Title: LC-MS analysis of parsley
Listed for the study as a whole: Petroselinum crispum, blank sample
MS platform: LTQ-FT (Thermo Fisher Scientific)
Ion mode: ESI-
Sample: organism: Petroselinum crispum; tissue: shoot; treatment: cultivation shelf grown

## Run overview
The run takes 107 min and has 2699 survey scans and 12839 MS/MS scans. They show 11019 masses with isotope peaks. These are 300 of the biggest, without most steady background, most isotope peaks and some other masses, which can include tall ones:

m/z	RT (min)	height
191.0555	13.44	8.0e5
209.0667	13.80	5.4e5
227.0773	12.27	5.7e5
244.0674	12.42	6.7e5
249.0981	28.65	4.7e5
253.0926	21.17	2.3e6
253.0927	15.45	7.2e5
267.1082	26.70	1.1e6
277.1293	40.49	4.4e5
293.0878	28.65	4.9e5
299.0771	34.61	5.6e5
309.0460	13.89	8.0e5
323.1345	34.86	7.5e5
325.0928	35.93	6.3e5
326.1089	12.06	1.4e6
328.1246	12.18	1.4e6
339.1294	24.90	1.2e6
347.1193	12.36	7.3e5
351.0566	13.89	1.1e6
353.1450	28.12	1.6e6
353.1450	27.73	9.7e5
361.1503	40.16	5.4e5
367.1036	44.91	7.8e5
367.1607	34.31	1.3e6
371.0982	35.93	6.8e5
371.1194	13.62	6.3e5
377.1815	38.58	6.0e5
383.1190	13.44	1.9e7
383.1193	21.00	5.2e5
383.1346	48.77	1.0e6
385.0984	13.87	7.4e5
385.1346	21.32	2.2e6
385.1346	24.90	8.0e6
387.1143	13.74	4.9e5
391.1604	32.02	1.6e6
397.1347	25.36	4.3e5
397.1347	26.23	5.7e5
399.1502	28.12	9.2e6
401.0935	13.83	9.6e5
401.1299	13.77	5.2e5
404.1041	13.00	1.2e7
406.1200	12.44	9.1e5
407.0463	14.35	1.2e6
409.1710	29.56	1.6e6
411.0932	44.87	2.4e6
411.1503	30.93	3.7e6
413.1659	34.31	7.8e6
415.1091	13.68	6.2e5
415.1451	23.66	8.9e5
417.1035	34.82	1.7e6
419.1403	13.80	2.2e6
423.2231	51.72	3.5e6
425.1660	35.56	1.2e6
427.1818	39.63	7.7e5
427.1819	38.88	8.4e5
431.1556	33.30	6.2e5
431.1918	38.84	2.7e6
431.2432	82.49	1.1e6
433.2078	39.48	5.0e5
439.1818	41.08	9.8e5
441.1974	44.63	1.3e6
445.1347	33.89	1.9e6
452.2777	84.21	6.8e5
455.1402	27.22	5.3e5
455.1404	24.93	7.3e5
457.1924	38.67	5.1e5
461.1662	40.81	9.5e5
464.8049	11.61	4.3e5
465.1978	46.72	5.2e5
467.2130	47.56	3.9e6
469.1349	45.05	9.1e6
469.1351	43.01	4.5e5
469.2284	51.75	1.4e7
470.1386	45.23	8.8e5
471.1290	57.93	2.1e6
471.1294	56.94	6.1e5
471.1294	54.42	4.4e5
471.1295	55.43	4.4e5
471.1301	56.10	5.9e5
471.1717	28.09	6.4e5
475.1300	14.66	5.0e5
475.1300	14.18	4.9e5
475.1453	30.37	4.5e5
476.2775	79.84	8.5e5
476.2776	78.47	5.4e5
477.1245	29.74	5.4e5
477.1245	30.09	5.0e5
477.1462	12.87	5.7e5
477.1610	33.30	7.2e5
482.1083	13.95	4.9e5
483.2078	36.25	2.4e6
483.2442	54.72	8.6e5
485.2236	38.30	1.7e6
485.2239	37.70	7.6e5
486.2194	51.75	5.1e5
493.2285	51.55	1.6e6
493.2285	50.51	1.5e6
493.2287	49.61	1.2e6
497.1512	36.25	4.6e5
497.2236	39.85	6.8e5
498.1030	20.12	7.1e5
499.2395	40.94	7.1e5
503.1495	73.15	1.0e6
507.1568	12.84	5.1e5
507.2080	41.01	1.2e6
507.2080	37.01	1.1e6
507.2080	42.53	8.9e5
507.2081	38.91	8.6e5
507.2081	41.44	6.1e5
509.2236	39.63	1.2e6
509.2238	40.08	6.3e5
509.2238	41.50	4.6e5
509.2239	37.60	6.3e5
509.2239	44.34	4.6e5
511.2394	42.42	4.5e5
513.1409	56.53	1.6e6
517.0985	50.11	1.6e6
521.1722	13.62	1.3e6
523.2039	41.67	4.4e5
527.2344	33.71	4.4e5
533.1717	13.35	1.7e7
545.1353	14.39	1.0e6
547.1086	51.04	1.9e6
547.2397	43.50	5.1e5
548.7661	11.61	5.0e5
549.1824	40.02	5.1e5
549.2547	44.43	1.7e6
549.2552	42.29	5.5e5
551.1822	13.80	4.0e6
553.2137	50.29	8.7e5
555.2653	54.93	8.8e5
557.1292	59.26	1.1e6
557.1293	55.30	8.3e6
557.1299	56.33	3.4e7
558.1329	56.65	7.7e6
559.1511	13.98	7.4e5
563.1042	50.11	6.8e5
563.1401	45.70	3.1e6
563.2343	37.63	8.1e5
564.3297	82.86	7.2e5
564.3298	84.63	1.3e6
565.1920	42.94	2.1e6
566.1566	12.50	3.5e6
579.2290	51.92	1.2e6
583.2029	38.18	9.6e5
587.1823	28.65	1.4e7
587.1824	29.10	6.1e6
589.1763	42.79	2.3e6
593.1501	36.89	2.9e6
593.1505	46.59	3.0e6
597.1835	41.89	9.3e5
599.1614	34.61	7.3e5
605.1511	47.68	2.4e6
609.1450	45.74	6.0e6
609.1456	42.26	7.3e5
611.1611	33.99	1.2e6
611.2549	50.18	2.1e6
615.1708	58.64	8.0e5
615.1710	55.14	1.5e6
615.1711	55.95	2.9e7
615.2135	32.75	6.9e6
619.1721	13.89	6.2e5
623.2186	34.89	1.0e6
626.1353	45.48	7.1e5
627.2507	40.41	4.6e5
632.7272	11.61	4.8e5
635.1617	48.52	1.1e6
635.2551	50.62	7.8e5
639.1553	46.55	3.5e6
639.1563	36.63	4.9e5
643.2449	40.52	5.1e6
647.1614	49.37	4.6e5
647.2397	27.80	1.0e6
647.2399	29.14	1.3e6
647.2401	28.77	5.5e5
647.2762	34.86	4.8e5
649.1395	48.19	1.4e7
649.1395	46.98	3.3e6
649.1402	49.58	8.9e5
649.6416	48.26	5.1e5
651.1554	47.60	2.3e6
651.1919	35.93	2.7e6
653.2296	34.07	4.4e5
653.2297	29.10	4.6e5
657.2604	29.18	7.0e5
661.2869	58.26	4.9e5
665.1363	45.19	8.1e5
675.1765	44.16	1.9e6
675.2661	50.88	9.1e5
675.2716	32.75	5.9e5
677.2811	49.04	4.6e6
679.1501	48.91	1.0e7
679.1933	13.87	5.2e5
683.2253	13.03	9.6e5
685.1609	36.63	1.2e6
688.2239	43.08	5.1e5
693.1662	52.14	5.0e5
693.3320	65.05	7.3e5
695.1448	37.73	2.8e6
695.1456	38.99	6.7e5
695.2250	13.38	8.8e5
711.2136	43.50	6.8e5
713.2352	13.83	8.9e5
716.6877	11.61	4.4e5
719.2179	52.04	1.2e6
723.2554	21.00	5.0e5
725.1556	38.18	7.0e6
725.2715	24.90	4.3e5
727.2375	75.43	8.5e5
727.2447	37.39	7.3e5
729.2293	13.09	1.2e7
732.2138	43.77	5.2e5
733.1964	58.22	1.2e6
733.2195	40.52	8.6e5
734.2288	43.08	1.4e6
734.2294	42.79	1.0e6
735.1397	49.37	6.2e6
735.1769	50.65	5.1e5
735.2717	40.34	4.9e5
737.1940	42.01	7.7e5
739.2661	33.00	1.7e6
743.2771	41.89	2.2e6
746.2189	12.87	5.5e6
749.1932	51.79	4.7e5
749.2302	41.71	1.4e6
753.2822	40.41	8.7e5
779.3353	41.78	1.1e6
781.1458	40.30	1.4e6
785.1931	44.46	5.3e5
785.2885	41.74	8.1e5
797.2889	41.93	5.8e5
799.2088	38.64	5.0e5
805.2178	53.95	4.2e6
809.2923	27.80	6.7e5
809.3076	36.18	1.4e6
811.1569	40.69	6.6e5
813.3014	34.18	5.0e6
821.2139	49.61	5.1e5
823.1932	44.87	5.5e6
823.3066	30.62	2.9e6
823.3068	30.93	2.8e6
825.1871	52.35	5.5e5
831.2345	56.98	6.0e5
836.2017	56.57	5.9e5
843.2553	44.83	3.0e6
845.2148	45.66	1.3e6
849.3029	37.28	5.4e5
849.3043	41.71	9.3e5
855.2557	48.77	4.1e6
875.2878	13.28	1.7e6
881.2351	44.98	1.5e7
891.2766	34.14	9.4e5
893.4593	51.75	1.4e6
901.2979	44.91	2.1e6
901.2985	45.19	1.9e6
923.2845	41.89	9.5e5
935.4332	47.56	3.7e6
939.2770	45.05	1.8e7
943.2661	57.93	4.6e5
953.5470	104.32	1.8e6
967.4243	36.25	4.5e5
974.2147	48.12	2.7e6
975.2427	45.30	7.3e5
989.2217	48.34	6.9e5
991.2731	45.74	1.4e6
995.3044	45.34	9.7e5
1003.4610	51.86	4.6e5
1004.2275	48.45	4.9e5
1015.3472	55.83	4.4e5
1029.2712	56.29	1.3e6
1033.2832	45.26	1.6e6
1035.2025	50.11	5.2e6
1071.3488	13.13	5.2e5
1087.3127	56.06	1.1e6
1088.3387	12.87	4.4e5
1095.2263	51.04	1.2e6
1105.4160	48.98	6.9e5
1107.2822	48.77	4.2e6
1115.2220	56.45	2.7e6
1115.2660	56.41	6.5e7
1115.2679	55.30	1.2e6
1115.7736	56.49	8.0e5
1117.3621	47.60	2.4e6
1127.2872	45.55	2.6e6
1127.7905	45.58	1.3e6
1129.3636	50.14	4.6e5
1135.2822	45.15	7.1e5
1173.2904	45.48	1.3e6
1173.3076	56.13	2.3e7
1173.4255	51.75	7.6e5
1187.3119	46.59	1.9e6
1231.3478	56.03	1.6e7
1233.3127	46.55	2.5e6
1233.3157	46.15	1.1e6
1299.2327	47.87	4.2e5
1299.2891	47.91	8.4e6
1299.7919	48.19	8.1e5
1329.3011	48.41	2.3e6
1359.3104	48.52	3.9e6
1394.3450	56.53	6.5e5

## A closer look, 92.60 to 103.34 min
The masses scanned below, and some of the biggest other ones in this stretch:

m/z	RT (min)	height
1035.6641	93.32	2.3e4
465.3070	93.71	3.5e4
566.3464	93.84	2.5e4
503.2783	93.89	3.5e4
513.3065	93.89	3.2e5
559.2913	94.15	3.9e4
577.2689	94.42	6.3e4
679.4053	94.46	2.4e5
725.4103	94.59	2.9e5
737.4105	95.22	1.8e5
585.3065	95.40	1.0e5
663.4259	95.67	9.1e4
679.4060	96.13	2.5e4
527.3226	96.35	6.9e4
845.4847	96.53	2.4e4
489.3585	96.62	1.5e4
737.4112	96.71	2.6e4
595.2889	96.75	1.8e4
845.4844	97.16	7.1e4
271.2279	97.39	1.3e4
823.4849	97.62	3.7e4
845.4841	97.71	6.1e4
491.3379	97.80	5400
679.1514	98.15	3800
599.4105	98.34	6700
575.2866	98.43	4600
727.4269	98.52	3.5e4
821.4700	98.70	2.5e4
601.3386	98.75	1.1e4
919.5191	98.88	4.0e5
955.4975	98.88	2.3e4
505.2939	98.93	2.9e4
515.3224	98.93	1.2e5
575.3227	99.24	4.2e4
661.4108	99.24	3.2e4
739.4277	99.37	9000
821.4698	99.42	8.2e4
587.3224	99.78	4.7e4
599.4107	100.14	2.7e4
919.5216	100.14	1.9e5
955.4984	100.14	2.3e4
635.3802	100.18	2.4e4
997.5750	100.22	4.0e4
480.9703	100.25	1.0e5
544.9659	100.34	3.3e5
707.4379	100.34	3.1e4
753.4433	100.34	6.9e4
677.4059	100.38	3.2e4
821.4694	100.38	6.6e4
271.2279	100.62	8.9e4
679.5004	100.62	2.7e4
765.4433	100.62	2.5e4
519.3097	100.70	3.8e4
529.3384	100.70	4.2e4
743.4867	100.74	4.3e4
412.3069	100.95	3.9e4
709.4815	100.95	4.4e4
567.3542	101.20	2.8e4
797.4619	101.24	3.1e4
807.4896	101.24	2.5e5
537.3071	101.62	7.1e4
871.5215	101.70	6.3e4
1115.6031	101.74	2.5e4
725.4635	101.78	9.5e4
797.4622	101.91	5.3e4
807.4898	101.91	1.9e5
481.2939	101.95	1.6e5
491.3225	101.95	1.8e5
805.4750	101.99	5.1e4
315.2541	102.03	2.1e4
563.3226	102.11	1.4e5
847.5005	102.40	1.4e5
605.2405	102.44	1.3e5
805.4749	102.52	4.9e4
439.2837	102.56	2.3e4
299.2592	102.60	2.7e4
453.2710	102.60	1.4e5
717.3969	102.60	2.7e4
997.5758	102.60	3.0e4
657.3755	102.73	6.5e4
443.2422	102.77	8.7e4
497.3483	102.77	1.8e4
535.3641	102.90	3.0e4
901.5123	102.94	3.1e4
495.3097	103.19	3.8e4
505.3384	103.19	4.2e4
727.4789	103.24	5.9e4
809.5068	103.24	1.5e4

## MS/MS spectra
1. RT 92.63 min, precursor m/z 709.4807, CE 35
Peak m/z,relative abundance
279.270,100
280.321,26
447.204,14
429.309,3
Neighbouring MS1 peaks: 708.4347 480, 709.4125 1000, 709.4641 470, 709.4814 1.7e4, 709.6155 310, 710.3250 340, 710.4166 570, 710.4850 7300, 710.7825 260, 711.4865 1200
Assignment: Candidate ion formulas, none certain: C42H65N2O7-, score 0.08. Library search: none.

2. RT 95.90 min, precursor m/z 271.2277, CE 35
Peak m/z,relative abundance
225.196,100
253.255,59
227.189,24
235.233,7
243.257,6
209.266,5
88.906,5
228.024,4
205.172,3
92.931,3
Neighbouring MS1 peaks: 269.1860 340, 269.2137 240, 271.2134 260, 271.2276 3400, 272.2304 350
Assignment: Tentative composition C16H31O3-. Some main peaks are unassigned, so the spectrum may be mixed.

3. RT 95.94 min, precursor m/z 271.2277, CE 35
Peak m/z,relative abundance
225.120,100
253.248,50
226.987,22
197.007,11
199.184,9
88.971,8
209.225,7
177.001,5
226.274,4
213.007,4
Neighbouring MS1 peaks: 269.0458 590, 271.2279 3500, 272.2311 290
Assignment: Tentative composition C16H31O3-. Some main peaks are unassigned, so the spectrum may be mixed.

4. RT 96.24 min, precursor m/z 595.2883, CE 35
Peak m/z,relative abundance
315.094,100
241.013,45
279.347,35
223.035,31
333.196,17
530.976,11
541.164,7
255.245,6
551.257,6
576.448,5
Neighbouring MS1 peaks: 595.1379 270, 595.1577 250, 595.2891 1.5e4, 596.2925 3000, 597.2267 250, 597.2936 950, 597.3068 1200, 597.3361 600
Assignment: Tentative composition C27H48O12P-.

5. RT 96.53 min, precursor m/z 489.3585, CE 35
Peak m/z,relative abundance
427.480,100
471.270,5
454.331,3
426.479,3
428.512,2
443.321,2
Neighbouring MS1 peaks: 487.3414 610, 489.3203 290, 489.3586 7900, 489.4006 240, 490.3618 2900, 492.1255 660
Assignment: Tentative composition C30H49O5-. Some main peaks are unassigned, so the spectrum may be mixed.

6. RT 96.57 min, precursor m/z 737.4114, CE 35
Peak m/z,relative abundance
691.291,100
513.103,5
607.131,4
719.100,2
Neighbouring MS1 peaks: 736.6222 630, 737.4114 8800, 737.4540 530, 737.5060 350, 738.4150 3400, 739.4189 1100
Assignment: Tentative composition C39H61O13-. A better scan would help confirm this. Some main peaks are unassigned, so the spectrum may be mixed.

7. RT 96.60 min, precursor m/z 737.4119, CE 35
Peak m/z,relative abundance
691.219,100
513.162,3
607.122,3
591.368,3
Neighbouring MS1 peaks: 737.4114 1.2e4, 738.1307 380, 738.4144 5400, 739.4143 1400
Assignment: Tentative composition C39H61O13-. A better scan would help confirm this. Some main peaks are unassigned, so the spectrum may be mixed.

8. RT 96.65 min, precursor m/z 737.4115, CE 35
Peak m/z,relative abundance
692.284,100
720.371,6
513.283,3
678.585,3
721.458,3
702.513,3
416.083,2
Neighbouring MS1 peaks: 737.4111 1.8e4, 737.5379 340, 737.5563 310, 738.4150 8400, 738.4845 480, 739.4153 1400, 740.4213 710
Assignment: Tentative composition C39H61O13-. A better scan would help confirm this. Some main peaks are unassigned, so the spectrum may be mixed.

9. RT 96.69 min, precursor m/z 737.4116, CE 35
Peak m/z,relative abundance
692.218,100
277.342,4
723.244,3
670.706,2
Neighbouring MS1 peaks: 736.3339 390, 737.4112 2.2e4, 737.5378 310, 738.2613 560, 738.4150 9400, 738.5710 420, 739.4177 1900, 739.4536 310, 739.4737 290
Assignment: Tentative composition C39H61O13-. A better scan would help confirm this. Some main peaks are unassigned, so the spectrum may be mixed.

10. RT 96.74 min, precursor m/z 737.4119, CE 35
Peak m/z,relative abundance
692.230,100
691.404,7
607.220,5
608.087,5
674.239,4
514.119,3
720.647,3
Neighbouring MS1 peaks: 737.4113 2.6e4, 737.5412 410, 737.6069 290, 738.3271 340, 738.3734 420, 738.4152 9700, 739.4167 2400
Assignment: Tentative composition C39H61O13-. A better scan would help confirm this. Some main peaks are unassigned, so the spectrum may be mixed.

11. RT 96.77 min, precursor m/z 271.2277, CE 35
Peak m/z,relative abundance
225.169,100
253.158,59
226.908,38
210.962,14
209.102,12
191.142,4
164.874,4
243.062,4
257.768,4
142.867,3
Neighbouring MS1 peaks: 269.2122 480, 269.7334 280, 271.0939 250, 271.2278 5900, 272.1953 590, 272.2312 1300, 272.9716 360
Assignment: Tentative composition C16H31O3-. A better scan would help confirm this. Some main peaks are unassigned, so the spectrum may be mixed.

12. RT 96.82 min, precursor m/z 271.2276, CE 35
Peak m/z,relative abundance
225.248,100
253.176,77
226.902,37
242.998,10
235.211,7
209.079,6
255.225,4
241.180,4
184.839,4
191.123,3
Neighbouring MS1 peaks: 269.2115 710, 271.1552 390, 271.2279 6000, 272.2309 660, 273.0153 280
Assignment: Tentative composition C16H31O3-. A better scan would help confirm this. Some main peaks are unassigned, so the spectrum may be mixed.

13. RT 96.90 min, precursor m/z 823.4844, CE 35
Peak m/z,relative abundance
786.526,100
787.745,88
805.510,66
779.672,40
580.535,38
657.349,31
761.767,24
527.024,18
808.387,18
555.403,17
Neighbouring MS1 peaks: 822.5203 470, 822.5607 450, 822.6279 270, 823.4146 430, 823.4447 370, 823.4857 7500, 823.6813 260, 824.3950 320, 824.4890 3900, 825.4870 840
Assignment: Tentative composition C44H71O14-. Some main peaks are unassigned, so the spectrum may be mixed.

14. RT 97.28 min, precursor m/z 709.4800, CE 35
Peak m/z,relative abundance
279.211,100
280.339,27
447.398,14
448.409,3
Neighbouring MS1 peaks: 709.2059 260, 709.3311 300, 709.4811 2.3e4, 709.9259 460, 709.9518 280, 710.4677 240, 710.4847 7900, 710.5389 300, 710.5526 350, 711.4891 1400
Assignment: Candidate ion formulas, none certain: C42H65N2O7-, score 0.24. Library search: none.

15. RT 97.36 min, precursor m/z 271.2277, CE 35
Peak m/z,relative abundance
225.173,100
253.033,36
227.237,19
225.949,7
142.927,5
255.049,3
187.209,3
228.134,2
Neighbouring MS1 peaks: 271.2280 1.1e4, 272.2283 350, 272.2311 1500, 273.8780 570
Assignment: Tentative composition C16H31O3-. Some main peaks are unassigned, so the spectrum may be mixed.

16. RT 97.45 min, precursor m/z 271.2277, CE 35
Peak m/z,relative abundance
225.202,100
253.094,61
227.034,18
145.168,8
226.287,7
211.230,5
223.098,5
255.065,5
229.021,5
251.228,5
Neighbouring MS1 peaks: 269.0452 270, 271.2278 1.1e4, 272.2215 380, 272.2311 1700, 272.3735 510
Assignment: Tentative composition C16H31O3-. A better scan would help confirm this. Some main peaks are unassigned, so the spectrum may be mixed.

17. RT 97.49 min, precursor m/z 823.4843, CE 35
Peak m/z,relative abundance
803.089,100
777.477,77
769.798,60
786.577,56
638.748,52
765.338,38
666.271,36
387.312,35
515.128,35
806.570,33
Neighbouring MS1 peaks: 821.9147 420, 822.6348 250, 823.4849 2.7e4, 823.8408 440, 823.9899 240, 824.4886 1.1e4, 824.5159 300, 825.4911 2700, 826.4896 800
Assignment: Tentative composition C44H71O14-. Some main peaks are unassigned, so the spectrum may be mixed.

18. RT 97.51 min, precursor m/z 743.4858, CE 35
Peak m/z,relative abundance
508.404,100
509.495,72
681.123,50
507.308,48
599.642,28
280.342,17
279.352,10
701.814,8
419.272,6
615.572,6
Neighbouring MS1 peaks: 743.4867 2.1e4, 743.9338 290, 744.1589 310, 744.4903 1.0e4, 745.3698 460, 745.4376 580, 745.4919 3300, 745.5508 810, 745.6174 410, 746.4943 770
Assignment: Tentative composition C40H72O10P-. Confidence 0.57.
Peaks: 419.272 = C25H40O3P- | 507.308 = C25H48O8P- | 508.404 = C31H57O3P-• | 509.495 = C33H65O3-

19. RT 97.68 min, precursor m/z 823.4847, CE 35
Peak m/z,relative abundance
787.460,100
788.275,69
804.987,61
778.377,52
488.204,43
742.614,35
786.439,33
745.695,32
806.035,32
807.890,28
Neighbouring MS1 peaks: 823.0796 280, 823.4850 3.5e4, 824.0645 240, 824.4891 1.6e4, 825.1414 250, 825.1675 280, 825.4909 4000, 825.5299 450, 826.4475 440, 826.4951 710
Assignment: Tentative composition C44H71O14-. Some main peaks are unassigned, so the spectrum may be mixed.

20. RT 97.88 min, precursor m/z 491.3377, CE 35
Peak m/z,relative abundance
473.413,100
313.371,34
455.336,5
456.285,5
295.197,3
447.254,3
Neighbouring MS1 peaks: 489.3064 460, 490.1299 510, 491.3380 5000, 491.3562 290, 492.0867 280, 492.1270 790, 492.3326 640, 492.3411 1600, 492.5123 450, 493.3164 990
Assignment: Tentative composition C29H47O6-. Some main peaks are unassigned, so the spectrum may be mixed.

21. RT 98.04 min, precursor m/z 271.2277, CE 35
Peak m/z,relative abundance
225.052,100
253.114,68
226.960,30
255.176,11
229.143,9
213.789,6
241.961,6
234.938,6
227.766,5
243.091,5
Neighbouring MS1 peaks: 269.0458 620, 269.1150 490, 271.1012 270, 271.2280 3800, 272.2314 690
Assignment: Tentative composition C16H31O3-. A better scan would help confirm this. Some main peaks are unassigned, so the spectrum may be mixed.

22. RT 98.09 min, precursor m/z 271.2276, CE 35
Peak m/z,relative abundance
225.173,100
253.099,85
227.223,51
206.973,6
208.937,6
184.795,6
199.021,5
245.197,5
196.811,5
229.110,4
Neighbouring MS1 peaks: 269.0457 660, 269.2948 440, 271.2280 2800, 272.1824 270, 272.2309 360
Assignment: Tentative composition C16H31O3-. Some main peaks are unassigned, so the spectrum may be mixed.

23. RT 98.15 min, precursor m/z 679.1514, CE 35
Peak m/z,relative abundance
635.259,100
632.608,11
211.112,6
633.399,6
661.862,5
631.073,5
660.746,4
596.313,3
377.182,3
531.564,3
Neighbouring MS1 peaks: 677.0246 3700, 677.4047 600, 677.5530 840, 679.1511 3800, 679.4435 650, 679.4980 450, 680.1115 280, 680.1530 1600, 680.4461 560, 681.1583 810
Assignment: Tentative composition C30H31O18-. Some main peaks are unassigned, so the spectrum may be mixed.

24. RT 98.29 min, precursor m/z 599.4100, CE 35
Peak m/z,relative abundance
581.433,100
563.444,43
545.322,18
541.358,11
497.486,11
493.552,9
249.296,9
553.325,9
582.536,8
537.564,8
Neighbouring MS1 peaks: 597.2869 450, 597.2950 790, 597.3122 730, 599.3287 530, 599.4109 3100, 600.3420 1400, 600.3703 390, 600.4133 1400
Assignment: Tentative composition C40H55O4-. Some main peaks are unassigned, so the spectrum may be mixed.

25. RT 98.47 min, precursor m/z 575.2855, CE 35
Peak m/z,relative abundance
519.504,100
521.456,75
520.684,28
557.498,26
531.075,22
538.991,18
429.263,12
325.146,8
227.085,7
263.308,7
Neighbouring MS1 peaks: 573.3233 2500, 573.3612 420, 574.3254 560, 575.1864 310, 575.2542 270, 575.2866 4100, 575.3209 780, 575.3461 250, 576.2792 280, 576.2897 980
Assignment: Tentative composition C31H43O10-. Some main peaks are unassigned, so the spectrum may be mixed.

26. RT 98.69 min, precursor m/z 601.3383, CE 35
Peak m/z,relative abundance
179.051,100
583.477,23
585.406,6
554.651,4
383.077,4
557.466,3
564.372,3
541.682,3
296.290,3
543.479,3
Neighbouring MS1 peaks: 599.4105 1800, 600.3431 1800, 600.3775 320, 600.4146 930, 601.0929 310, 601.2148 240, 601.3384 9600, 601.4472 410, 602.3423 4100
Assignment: Candidate ion formulas, none certain: C34H49O9-, score 0.24. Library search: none.

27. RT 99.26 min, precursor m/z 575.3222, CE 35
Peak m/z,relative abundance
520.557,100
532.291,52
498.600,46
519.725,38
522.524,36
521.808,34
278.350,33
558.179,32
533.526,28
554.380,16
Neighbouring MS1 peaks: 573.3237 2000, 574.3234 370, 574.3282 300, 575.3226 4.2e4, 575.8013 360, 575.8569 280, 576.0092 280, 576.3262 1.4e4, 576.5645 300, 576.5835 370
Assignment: Tentative composition C32H47O9-. Some main peaks are unassigned, so the spectrum may be mixed.

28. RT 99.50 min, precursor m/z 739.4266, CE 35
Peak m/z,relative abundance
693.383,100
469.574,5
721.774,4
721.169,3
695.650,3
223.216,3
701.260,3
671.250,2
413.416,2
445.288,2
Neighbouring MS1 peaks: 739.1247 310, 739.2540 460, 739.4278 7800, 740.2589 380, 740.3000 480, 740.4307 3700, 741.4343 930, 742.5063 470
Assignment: Candidate ion formulas, none certain: C39H63O13-, score 0.32. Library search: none.

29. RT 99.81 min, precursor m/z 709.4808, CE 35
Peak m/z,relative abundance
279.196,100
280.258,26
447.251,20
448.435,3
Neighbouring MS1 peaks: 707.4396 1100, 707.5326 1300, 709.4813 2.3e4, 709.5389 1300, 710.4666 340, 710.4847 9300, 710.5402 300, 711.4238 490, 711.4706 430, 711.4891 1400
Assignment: Ion C40H70O8P-, likely [M-H]- of C40H71O8P; structure open. A better scan would help confirm this. Confidence 0.70.
Structure candidates for C40H71O8P [M-H]-, most likely first: CCCCC=CCC=CCCCCCCCC(=O)OCC(COP(=O)(O)OCC)OC(=O)CCCCCCCC=CCC=CCCCCC, p=0.06 | CCCCCC=CCC=CCCCCCCCC(=O)OCC(COP(=O)(O)OC)OC(=O)CCCCCCCC=CCC=CCCCCC, p=0.04 | none of these, p=0.90
Peaks: 279.196 = C17H27O3- | 447.251 = C22H40O7P-

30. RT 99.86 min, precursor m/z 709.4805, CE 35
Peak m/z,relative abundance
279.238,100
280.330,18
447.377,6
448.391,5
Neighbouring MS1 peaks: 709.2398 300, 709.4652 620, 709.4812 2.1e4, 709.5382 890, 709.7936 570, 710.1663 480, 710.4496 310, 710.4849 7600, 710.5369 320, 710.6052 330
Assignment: Tentative composition C40H70O8P-. Some main peaks are unassigned, so the spectrum may be mixed.

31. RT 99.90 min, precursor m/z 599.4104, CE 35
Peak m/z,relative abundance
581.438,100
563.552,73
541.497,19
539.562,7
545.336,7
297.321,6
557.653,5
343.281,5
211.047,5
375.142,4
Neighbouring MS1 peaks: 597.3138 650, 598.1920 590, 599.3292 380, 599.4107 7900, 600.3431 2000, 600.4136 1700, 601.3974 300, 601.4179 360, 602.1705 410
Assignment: Tentative composition C40H55O4-. A better scan would help confirm this. Some main peaks are unassigned, so the spectrum may be mixed.

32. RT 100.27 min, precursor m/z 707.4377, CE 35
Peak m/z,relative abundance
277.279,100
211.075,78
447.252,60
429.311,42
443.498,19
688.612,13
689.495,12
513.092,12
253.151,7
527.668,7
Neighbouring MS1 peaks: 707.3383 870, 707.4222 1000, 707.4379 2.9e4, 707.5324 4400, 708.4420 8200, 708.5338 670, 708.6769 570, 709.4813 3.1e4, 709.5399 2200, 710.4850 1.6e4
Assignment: Tentative composition C39H63O11-. Another ion of the same compound would help confirm this. Some main peaks are unassigned, so the spectrum may be mixed.

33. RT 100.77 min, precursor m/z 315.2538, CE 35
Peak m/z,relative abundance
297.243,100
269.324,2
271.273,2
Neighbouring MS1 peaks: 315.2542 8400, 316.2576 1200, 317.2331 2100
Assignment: Ion C18H35O4-, likely [M-H]- of C18H36O4; structure open. Confidence 0.95. Class: Fatty Acyls.
Structure candidates for C18H36O4 [M-H]-, most likely first: 9,10-Dihydroxystearic acid, CCCCCCCCC(O)C(O)CCCCCCCC(=O)O, p=0.27 | 9,18-dihydroxyoctadecanoic acid, O=C(O)CCCCCCCC(O)CCCCCCCCCO, p=0.10 | 10,18-dihydroxyoctadecanoic acid, O=C(O)CCCCCCCCC(O)CCCCCCCCO, p=0.07 | 12,18-dihydroxyoctadecanoate, O=C(O)CCCCCCCCCCC(O)CCCCCCO, p=0.04 | none of these, p=0.52
Peaks: 297.243 = C18H33O3- (loss of H2O)

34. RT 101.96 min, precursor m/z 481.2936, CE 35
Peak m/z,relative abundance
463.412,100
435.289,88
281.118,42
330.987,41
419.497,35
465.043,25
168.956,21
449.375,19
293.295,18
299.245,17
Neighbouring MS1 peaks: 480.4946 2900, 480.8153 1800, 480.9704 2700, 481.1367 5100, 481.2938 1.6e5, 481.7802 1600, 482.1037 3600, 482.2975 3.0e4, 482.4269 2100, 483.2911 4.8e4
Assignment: Tentative composition C23H46O8P-. Some main peaks are unassigned, so the spectrum may be mixed.

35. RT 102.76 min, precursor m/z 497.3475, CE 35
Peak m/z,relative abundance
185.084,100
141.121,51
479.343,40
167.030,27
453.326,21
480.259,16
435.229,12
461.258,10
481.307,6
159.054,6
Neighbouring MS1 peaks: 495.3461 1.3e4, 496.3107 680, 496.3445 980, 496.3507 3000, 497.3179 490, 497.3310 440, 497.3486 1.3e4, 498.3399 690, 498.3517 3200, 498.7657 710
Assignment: Tentative composition C28H49O7-. Some main peaks are unassigned, so the spectrum may be mixed.

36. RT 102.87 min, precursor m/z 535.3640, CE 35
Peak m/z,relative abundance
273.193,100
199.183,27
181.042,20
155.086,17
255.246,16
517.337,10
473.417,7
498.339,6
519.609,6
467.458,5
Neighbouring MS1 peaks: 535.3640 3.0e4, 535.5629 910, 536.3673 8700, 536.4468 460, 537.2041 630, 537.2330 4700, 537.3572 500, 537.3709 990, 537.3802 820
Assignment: Tentative composition C31H51O7-. A better scan would help confirm this. Some main peaks are unassigned, so the spectrum may be mixed.

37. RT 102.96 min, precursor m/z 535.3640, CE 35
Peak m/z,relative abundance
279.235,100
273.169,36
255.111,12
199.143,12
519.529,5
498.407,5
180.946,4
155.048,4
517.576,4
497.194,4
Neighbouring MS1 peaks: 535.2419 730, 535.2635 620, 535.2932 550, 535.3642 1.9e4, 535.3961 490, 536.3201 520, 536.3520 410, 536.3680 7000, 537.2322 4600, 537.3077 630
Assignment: Tentative composition C31H51O7-. A better scan would help confirm this.

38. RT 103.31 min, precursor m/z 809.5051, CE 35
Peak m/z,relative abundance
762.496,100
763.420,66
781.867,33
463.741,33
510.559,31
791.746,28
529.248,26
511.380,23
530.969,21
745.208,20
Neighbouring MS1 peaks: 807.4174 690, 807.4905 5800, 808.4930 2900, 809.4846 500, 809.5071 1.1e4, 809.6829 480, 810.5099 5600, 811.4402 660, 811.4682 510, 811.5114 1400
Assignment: Tentative composition C44H73O13-. Some main peaks are unassigned, so the spectrum may be mixed.

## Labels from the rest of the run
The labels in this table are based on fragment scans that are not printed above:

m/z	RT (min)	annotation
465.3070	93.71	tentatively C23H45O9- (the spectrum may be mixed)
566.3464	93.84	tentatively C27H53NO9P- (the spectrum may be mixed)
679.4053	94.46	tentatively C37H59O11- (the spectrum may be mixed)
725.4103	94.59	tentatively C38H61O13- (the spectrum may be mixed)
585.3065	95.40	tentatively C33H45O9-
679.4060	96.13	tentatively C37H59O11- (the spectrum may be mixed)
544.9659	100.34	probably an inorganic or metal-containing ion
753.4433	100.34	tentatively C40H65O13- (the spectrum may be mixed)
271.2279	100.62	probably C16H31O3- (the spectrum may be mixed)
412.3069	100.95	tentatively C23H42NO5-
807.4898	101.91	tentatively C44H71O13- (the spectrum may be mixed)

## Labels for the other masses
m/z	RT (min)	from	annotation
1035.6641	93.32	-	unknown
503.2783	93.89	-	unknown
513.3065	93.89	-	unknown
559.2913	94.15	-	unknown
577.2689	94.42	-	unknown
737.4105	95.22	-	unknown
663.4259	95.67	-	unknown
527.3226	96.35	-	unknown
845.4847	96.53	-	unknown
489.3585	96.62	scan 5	tentatively C30H49O5- (the spectrum may be mixed)
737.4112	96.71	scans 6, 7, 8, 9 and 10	tentatively C39H61O13- (the spectrum may be mixed)
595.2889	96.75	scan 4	tentatively C27H48O12P-
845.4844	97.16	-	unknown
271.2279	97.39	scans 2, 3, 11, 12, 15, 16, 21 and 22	tentatively C16H31O3- (the spectrum may be mixed)
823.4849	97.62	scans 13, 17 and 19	tentatively C44H71O14- (the spectrum may be mixed)
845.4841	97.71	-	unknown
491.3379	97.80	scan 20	tentatively C29H47O6- (the spectrum may be mixed)
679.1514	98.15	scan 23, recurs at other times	tentatively C30H31O18- (the spectrum may be mixed) (perhaps background, or a peak's tail)
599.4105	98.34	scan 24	tentatively C40H55O4- (the spectrum may be mixed)
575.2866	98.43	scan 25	tentatively C31H43O10- (the spectrum may be mixed)
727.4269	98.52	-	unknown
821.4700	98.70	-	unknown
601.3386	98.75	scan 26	unknown
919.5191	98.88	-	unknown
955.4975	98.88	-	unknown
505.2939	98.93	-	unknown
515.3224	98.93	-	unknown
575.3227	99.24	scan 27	tentatively C32H47O9- (the spectrum may be mixed)
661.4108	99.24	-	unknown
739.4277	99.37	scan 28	unknown
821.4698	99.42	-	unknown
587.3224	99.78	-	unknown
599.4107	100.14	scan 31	tentatively C40H55O4- (the spectrum may be mixed)
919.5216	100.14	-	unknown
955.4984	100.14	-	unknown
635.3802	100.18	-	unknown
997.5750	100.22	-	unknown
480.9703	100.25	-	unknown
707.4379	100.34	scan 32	tentatively C39H63O11- (the spectrum may be mixed)
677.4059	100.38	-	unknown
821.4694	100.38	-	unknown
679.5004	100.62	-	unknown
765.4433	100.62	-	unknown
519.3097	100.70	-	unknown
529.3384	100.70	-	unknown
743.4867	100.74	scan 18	tentatively C40H72O10P-
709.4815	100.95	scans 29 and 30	probably C40H71O8P [M-H]-
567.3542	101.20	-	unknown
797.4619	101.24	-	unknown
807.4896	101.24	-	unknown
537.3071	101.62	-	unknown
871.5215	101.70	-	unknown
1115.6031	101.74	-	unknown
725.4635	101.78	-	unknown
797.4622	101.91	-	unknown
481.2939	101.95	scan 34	tentatively C23H46O8P- (the spectrum may be mixed)
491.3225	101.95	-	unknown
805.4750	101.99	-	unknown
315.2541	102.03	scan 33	probably C18H36O4 [M-H]-
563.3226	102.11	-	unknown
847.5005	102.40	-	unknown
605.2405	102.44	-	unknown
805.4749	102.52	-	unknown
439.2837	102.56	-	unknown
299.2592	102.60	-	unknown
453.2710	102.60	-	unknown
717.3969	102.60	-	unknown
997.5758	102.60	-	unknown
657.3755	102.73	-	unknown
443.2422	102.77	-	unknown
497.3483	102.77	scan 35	tentatively C28H49O7- (the spectrum may be mixed)
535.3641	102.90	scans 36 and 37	tentatively C31H51O7- (the spectrum may be mixed)
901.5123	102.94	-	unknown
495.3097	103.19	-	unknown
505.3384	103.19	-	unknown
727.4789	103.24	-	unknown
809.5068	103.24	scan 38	tentatively C44H73O13- (the spectrum may be mixed)